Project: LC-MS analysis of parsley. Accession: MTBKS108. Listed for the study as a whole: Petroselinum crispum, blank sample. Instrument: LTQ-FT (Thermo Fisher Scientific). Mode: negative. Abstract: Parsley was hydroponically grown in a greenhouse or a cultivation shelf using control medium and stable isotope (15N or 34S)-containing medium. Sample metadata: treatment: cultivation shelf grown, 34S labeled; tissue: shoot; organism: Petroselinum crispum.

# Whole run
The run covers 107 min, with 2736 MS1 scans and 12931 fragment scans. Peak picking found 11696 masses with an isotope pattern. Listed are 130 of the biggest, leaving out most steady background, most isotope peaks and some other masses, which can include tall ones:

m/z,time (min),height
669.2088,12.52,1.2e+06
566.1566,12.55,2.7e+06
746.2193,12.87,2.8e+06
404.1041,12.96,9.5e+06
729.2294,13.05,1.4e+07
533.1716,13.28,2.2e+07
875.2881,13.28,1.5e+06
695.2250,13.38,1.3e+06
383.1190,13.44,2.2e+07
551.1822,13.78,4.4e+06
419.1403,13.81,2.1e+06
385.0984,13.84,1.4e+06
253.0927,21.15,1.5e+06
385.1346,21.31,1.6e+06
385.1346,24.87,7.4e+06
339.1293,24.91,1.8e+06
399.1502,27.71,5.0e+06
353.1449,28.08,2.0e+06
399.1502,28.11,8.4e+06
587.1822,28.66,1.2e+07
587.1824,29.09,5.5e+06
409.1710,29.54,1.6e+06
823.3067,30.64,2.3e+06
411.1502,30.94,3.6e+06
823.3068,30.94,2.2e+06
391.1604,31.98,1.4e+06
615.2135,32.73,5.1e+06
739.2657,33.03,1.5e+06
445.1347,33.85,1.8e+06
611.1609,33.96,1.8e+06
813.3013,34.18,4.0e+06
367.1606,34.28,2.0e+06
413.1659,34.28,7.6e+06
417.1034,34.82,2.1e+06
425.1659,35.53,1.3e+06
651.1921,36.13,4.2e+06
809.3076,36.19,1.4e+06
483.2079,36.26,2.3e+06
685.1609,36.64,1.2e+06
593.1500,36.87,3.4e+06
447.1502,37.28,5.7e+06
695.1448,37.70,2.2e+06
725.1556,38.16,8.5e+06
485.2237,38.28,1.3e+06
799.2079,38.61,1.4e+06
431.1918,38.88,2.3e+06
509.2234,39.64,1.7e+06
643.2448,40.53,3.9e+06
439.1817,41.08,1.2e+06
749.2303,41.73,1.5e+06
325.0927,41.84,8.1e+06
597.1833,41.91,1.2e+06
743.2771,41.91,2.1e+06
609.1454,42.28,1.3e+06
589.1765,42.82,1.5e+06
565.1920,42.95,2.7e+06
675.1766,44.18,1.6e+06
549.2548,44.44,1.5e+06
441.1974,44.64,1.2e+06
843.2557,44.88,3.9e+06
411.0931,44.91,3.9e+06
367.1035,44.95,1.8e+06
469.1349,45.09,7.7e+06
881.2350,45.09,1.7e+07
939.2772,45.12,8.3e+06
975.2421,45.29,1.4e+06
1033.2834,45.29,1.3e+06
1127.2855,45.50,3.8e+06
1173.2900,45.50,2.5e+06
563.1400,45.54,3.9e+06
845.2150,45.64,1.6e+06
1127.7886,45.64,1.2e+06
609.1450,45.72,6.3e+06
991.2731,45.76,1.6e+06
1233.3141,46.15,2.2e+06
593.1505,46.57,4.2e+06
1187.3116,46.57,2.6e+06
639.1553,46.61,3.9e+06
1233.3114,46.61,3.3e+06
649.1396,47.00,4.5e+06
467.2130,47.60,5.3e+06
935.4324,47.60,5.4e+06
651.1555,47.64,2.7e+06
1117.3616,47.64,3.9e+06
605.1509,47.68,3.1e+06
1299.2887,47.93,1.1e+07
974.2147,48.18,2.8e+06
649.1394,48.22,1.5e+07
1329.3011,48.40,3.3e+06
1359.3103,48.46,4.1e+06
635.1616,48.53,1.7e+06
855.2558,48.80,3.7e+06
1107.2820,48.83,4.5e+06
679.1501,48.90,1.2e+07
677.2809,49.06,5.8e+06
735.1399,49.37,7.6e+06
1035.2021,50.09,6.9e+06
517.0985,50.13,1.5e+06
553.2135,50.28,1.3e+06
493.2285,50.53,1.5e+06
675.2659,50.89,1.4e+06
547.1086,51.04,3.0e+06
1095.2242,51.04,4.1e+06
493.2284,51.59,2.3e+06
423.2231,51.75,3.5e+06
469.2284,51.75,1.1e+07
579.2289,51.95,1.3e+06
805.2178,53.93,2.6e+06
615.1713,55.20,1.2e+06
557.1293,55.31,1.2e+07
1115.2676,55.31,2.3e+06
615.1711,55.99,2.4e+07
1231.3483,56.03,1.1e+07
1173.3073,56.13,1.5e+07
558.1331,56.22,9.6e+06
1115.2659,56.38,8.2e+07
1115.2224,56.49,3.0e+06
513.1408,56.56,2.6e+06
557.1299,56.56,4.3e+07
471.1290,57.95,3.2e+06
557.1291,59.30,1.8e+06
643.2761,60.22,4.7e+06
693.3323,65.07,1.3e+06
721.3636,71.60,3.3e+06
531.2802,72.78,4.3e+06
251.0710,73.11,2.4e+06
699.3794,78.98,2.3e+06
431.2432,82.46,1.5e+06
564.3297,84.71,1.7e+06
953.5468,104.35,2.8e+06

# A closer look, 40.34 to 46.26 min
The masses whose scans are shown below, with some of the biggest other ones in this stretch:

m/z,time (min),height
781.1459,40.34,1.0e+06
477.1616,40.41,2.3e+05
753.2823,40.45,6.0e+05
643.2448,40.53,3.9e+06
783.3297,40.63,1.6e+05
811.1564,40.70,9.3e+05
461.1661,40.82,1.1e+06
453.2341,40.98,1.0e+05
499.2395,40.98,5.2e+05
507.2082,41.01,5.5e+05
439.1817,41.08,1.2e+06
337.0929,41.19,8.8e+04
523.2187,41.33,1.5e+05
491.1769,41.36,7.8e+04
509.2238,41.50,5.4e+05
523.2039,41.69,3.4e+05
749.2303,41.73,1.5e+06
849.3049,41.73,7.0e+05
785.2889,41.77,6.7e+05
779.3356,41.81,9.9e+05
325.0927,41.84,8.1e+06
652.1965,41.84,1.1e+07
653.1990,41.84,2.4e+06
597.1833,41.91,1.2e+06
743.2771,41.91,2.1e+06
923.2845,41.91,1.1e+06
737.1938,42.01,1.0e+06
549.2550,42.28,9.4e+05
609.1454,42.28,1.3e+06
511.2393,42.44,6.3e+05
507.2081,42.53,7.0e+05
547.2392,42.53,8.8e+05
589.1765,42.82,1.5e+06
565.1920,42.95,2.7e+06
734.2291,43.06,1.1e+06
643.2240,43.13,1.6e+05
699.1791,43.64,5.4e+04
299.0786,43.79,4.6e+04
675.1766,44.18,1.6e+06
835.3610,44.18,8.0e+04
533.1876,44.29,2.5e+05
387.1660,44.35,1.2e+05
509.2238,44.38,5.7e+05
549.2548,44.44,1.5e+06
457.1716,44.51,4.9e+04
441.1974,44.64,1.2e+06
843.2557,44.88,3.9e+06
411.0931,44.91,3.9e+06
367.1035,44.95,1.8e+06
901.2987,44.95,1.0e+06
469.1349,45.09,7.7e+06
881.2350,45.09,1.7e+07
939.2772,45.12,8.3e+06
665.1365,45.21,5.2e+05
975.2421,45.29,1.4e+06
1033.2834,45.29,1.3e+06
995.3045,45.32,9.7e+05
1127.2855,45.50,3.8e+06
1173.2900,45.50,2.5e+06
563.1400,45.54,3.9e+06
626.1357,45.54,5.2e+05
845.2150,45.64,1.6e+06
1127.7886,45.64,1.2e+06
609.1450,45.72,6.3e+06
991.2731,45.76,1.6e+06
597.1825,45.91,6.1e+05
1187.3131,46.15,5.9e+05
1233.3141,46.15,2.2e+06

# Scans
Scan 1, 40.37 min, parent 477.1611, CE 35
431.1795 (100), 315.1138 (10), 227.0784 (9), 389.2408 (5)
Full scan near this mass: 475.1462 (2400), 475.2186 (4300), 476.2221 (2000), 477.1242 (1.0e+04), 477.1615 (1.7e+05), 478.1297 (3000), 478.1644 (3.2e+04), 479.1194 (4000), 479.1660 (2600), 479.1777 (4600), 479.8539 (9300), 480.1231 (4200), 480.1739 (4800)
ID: Ion formula probably C20H29O13-. Much of the strong signal is not assigned to this ion.

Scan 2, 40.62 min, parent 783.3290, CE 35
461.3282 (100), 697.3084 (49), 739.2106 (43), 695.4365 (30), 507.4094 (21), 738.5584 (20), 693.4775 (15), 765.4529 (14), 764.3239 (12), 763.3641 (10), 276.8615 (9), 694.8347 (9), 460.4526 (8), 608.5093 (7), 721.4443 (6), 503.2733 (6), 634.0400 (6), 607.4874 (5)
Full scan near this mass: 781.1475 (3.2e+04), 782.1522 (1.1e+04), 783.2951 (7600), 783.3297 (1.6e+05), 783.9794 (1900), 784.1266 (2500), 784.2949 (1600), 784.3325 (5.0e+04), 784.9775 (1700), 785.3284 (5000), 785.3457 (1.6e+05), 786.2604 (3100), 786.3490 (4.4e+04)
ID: Ion formula probably C34H55O20-.

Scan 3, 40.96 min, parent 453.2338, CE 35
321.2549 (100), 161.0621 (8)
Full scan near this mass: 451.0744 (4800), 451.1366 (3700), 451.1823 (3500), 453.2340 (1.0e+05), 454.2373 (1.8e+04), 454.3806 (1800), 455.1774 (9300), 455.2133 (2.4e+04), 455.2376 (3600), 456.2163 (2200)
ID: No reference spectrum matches. Candidate ion formulas, none certain: C25H33N4O2S- 0.12.

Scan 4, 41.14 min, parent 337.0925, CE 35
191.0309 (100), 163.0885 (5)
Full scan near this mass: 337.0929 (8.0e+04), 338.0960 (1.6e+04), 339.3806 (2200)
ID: Composition C16H17O8-; not identified further. This scan alone may not settle the call. Much of the strong signal is not assigned to this ion.

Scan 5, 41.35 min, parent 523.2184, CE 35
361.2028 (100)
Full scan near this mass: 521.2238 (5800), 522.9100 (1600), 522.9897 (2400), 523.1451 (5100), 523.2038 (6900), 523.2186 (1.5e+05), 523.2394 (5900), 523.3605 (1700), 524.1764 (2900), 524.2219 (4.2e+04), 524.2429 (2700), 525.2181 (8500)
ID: Composition C26H35O11-; not identified further. Estimated probability 0.91.
Peak assignments:
  361.2028 C21H29O5-

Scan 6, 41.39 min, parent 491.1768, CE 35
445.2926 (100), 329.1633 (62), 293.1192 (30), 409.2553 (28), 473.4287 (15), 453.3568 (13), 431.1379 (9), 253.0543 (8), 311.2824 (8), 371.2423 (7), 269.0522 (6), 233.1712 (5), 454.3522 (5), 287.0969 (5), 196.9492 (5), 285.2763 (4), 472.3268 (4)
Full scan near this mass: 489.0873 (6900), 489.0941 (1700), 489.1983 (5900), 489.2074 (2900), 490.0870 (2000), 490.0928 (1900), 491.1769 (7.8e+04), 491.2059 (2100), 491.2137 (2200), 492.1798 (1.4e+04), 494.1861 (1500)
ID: Ion formula probably C21H31O13-. Much of the strong signal is not assigned to this ion.

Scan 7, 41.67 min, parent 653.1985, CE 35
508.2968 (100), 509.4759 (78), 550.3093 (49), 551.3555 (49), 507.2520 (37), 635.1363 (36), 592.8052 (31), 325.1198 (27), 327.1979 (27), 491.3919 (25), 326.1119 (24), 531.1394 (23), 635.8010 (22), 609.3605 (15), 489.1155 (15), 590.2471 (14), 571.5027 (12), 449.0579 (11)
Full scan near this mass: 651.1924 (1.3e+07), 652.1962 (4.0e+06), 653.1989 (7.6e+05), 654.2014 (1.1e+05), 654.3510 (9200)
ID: Ion formula probably C30H35O16-. What was isolated is the M+2 isotope of that ion.

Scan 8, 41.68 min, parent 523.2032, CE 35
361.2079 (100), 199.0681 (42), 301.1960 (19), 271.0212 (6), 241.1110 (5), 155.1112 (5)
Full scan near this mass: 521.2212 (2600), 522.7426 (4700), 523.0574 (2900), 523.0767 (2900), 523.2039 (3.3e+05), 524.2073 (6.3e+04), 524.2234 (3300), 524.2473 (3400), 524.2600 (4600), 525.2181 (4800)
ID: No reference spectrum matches. Candidate ion formulas, none certain: C30H30F3N2OS- 0.42.

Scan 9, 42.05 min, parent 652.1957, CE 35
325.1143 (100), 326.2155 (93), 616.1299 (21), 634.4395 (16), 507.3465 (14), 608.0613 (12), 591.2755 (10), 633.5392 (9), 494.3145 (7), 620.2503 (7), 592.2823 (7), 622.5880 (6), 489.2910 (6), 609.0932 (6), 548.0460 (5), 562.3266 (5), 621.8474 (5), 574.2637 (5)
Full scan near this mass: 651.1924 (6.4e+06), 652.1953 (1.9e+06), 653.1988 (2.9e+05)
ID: Ion formula probably C30H35O16-. What was isolated is the M+1 isotope of that ion.

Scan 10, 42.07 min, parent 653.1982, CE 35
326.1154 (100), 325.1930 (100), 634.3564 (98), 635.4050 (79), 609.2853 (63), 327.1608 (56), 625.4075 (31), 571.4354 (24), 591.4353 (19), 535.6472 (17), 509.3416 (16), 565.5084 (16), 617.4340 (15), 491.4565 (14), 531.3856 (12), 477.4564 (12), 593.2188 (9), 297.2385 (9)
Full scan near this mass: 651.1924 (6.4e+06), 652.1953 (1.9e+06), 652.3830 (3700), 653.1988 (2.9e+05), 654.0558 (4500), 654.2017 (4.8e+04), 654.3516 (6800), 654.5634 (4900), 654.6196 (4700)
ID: Ion formula probably C30H35O16-. What was isolated is the M+2 isotope of that ion.

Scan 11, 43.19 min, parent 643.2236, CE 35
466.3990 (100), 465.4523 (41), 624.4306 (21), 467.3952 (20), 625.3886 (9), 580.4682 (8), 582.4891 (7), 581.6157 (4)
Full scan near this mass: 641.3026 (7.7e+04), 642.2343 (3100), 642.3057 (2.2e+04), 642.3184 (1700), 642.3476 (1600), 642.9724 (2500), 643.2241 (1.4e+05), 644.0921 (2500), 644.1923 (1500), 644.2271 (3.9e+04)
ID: Ion formula probably C29H39O16-. Much of the strong signal is not assigned to this ion.

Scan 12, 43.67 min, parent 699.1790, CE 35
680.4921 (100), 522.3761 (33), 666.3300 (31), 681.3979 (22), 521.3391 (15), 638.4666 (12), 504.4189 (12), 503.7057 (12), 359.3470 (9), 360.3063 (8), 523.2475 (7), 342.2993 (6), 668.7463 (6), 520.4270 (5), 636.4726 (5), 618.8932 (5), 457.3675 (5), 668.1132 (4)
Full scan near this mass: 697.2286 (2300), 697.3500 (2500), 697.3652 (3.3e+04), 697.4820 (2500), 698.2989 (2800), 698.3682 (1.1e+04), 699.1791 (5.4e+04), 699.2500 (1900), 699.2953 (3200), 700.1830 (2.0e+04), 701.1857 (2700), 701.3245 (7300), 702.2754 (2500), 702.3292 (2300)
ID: Ion formula probably C30H35O19-. This scan alone may not settle the call. Much of the strong signal is not assigned to this ion.

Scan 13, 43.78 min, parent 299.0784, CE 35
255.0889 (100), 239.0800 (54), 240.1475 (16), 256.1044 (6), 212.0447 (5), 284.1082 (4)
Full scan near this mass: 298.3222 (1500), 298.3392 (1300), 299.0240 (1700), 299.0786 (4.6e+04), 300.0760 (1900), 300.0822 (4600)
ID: Ion formula probably C14H11N4O4-. Estimated probability 0.59.
Peak assignments:
  255.0889 C13H11N4O2- (loss of CO2)

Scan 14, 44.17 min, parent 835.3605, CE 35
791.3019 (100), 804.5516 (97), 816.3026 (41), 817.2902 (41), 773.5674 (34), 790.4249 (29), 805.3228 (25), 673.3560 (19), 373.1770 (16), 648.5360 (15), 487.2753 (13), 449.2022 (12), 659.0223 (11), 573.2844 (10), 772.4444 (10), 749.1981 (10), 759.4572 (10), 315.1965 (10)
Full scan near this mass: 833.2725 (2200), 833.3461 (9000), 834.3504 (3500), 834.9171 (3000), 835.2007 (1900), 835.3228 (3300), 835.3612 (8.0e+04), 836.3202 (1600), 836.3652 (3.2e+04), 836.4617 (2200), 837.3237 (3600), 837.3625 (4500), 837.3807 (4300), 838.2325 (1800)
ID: Ion formula probably C38H59O20-. Much of the strong signal is not assigned to this ion.

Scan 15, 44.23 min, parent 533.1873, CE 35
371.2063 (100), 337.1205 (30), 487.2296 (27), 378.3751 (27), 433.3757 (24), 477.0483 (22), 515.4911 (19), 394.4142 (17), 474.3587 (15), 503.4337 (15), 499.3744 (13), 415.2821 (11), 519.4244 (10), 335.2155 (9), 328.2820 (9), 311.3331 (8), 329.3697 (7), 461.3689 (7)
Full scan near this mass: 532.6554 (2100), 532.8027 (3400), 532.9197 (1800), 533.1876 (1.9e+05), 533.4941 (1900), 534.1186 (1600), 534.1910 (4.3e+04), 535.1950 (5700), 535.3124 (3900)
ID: Ion formula probably C23H33O14-. Much of the strong signal is not assigned to this ion.

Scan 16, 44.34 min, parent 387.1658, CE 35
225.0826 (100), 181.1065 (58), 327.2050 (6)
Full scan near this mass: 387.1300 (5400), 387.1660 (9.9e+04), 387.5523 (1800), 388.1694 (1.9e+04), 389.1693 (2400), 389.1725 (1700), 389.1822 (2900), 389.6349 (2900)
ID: Ion C20H24FN4OS-; neutral C20H25FN4OS, RDBE 10; structure open.

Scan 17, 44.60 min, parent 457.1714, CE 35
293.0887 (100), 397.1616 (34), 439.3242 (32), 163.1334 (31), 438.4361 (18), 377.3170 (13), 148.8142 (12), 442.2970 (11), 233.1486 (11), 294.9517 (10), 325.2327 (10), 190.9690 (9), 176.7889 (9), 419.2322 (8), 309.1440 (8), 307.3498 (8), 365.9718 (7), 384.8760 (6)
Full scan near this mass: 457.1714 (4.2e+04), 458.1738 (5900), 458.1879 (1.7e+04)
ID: Ion formula probably C21H29O11-. Estimated probability 0.57.
Candidates for C21H30O11 [M-H]-, with the chance of each:
  2-Methoxy-4-allylphenyl 6-O-apio-furanosyl-glucopyranoside, C=CCc1ccc(OC2OC(COC3OCC(O)(CO)C3O)C(O)C(O)C2O)c(OC)c1: 0.20
  something else: 0.80
Peak assignments:
  293.0887 C11H17O9-
  163.1334 C8H19O3-

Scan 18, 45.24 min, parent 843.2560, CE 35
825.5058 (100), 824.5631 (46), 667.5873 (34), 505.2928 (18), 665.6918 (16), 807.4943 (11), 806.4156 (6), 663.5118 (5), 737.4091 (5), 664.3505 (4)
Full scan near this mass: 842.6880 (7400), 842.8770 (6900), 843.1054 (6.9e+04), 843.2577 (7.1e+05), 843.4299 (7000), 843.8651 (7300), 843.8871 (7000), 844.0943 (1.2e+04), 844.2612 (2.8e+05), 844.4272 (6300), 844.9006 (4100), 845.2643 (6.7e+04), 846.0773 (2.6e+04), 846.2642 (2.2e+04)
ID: Ion formula probably C37H47O22-. Much of the strong signal is not assigned to this ion.

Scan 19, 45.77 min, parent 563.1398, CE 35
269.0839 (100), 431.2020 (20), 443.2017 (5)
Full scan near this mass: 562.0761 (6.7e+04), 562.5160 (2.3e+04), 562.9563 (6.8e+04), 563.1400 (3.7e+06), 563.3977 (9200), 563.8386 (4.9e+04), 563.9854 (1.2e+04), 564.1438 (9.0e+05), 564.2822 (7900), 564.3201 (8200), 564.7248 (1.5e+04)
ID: Ion formula probably C26H27O14-. This scan alone may not settle the call.

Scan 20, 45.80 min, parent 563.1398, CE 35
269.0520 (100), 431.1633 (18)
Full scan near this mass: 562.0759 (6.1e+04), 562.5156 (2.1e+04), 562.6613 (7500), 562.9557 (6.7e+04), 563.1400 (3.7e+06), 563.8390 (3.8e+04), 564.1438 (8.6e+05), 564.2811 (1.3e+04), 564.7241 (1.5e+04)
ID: C26H27O14-; most likely C26H28O14 as [M-H]-. No structure assigned. Estimated probability 0.75.
Candidates for C26H28O14 [M-H]-, with the chance of each:
  Apiin, O=c1cc(-c2ccc(O)cc2)oc2cc(OC3OC(CO)C(O)C(O)C3OC3OCC(O)(CO)C3O)cc(O)c12: 0.26
  O=c1cc(-c2ccc(O)cc2)oc2cc(OC3OC(CO)C(OC4OCC(O)(CO)C4O)C(O)C3O)cc(O)c12: 0.05
  O=c1cc(-c2ccc(OC3OC(CO)C(OC4OC(CO)C(O)C4O)C(O)C3O)cc2)oc2cc(O)cc(O)c12: 0.04
  O=c1cc(-c2ccc(O)cc2)oc2cc(OC3OC(CO)C(O)C(O)C3OC3OCC(O)C(O)C3O)cc(O)c12: 0.03
  something else: 0.62
Peak assignments:
  269.0520 C8H13O10-

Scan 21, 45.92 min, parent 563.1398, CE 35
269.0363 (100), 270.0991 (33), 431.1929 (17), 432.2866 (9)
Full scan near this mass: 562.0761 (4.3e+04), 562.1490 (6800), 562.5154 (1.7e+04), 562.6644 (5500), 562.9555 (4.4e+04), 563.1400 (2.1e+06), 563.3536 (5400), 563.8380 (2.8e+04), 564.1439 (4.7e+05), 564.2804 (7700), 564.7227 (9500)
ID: Ion formula probably C26H27O14-. This scan alone may not settle the call. Much of the strong signal is not assigned to this ion.

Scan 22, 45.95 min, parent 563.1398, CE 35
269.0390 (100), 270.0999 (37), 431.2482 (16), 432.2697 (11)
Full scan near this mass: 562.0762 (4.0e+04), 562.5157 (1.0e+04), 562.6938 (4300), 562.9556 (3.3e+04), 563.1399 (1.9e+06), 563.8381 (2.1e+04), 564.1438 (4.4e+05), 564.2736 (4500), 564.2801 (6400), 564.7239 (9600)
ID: Composition C26H27O14-; not identified further. This scan alone may not settle the call. Estimated probability 0.97.
Candidates for C26H28O14 [M-H]-, with the chance of each:
  Apiin, O=c1cc(-c2ccc(O)cc2)oc2cc(OC3OC(CO)C(O)C(O)C3OC3OCC(O)(CO)C3O)cc(O)c12: 0.12
  O=c1cc(-c2ccc(O)cc2)oc2cc(OC3OC(CO)C(OC4OCC(O)(CO)C4O)C(O)C3O)cc(O)c12: 0.03
  something else: 0.85

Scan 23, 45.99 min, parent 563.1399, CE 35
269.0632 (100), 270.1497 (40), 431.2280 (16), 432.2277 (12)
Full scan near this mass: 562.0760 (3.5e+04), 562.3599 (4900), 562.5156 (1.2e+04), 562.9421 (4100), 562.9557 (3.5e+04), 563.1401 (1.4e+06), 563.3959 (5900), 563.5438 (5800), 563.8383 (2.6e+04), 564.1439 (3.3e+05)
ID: Composition C26H27O14-; not identified further. This scan alone may not settle the call.

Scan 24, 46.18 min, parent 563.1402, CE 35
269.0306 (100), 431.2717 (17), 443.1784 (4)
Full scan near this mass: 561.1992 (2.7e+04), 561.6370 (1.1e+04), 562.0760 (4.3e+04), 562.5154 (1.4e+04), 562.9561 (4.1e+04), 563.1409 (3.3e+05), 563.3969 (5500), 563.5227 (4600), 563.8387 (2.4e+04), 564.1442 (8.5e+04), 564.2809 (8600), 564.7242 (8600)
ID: Ion formula probably C26H27O14-. Estimated probability 0.63.
Peak assignments:
  269.0306 C11H9O8-

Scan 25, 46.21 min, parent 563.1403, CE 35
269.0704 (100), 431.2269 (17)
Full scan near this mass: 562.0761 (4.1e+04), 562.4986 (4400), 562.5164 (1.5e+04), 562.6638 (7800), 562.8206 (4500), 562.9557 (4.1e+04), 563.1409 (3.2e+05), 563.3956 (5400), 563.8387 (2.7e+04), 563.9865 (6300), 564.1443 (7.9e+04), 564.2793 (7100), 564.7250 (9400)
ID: Composition C26H27O14-; not identified further. This scan alone may not settle the call. Much of the strong signal is not assigned to this ion.

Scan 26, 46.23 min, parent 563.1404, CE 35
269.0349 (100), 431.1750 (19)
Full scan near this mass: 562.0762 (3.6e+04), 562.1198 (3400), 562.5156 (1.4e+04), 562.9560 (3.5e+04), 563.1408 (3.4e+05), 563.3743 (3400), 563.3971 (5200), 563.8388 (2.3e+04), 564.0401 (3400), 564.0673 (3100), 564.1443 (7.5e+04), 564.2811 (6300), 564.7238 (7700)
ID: Ion formula probably C26H27O14-. Another ion of the same compound would help confirm this. Much of the strong signal is not assigned to this ion.

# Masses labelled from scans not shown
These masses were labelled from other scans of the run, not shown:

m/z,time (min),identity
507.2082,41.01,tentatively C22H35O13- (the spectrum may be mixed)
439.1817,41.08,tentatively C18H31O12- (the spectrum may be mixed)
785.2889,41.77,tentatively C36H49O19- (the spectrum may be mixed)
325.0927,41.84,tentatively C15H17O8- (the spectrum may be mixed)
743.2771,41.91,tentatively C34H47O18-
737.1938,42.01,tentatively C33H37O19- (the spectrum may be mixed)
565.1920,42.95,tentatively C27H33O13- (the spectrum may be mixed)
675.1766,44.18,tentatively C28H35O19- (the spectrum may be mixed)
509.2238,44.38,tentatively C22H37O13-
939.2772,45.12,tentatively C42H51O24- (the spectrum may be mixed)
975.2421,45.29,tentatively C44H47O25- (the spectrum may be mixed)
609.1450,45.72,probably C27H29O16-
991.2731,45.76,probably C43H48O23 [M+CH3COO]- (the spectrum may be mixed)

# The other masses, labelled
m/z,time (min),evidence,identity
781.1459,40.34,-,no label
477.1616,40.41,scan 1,tentatively C20H29O13- (the spectrum may be mixed)
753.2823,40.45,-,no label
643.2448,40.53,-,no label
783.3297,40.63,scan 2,tentatively C34H55O20-
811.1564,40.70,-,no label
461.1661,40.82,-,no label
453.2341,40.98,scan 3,no label
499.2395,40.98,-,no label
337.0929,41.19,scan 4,probably C16H17O8- (the spectrum may be mixed)
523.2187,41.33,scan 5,C26H35O11-
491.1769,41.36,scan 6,tentatively C21H31O13- (the spectrum may be mixed)
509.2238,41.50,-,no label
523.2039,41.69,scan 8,no label
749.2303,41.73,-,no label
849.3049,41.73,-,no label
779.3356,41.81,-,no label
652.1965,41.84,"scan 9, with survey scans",probably an isotope peak of 651.1923
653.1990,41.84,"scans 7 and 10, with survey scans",probably an isotope peak of 651.1923
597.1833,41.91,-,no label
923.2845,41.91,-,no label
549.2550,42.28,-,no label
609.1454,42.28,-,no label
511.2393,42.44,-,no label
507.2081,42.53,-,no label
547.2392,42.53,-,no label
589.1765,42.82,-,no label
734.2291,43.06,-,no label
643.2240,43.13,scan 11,tentatively C29H39O16- (the spectrum may be mixed)
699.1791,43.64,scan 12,tentatively C30H35O19- (the spectrum may be mixed)
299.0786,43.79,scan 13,tentatively C14H11N4O4-
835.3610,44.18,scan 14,tentatively C38H59O20- (the spectrum may be mixed)
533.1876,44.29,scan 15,tentatively C23H33O14- (the spectrum may be mixed)
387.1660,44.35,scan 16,C20H24FN4OS-
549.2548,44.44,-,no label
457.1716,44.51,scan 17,tentatively C21H29O11-
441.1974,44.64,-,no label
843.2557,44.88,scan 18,tentatively C37H47O22- (the spectrum may be mixed)
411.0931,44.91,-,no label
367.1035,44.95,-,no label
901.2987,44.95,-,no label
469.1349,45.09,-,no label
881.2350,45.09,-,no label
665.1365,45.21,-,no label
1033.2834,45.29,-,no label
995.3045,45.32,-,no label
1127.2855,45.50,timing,probably [2M-H]- of the molecule that gives 563.1400 (C26H28O14)
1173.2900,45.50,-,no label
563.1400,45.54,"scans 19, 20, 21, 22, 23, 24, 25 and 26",probably C26H28O14 [M-H]-
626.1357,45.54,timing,probably [M+NO3]- of the molecule that gives 563.1400 (C26H28O14)
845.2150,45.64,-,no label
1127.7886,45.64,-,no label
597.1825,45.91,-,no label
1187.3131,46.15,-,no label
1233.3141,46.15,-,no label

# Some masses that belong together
- At 45.54 min, 3 masses probably come from one molecule, C26H28O14: 563.1400 [M-H]-, 626.1357 [M+NO3]- and 1127.2855 [2M-H]-.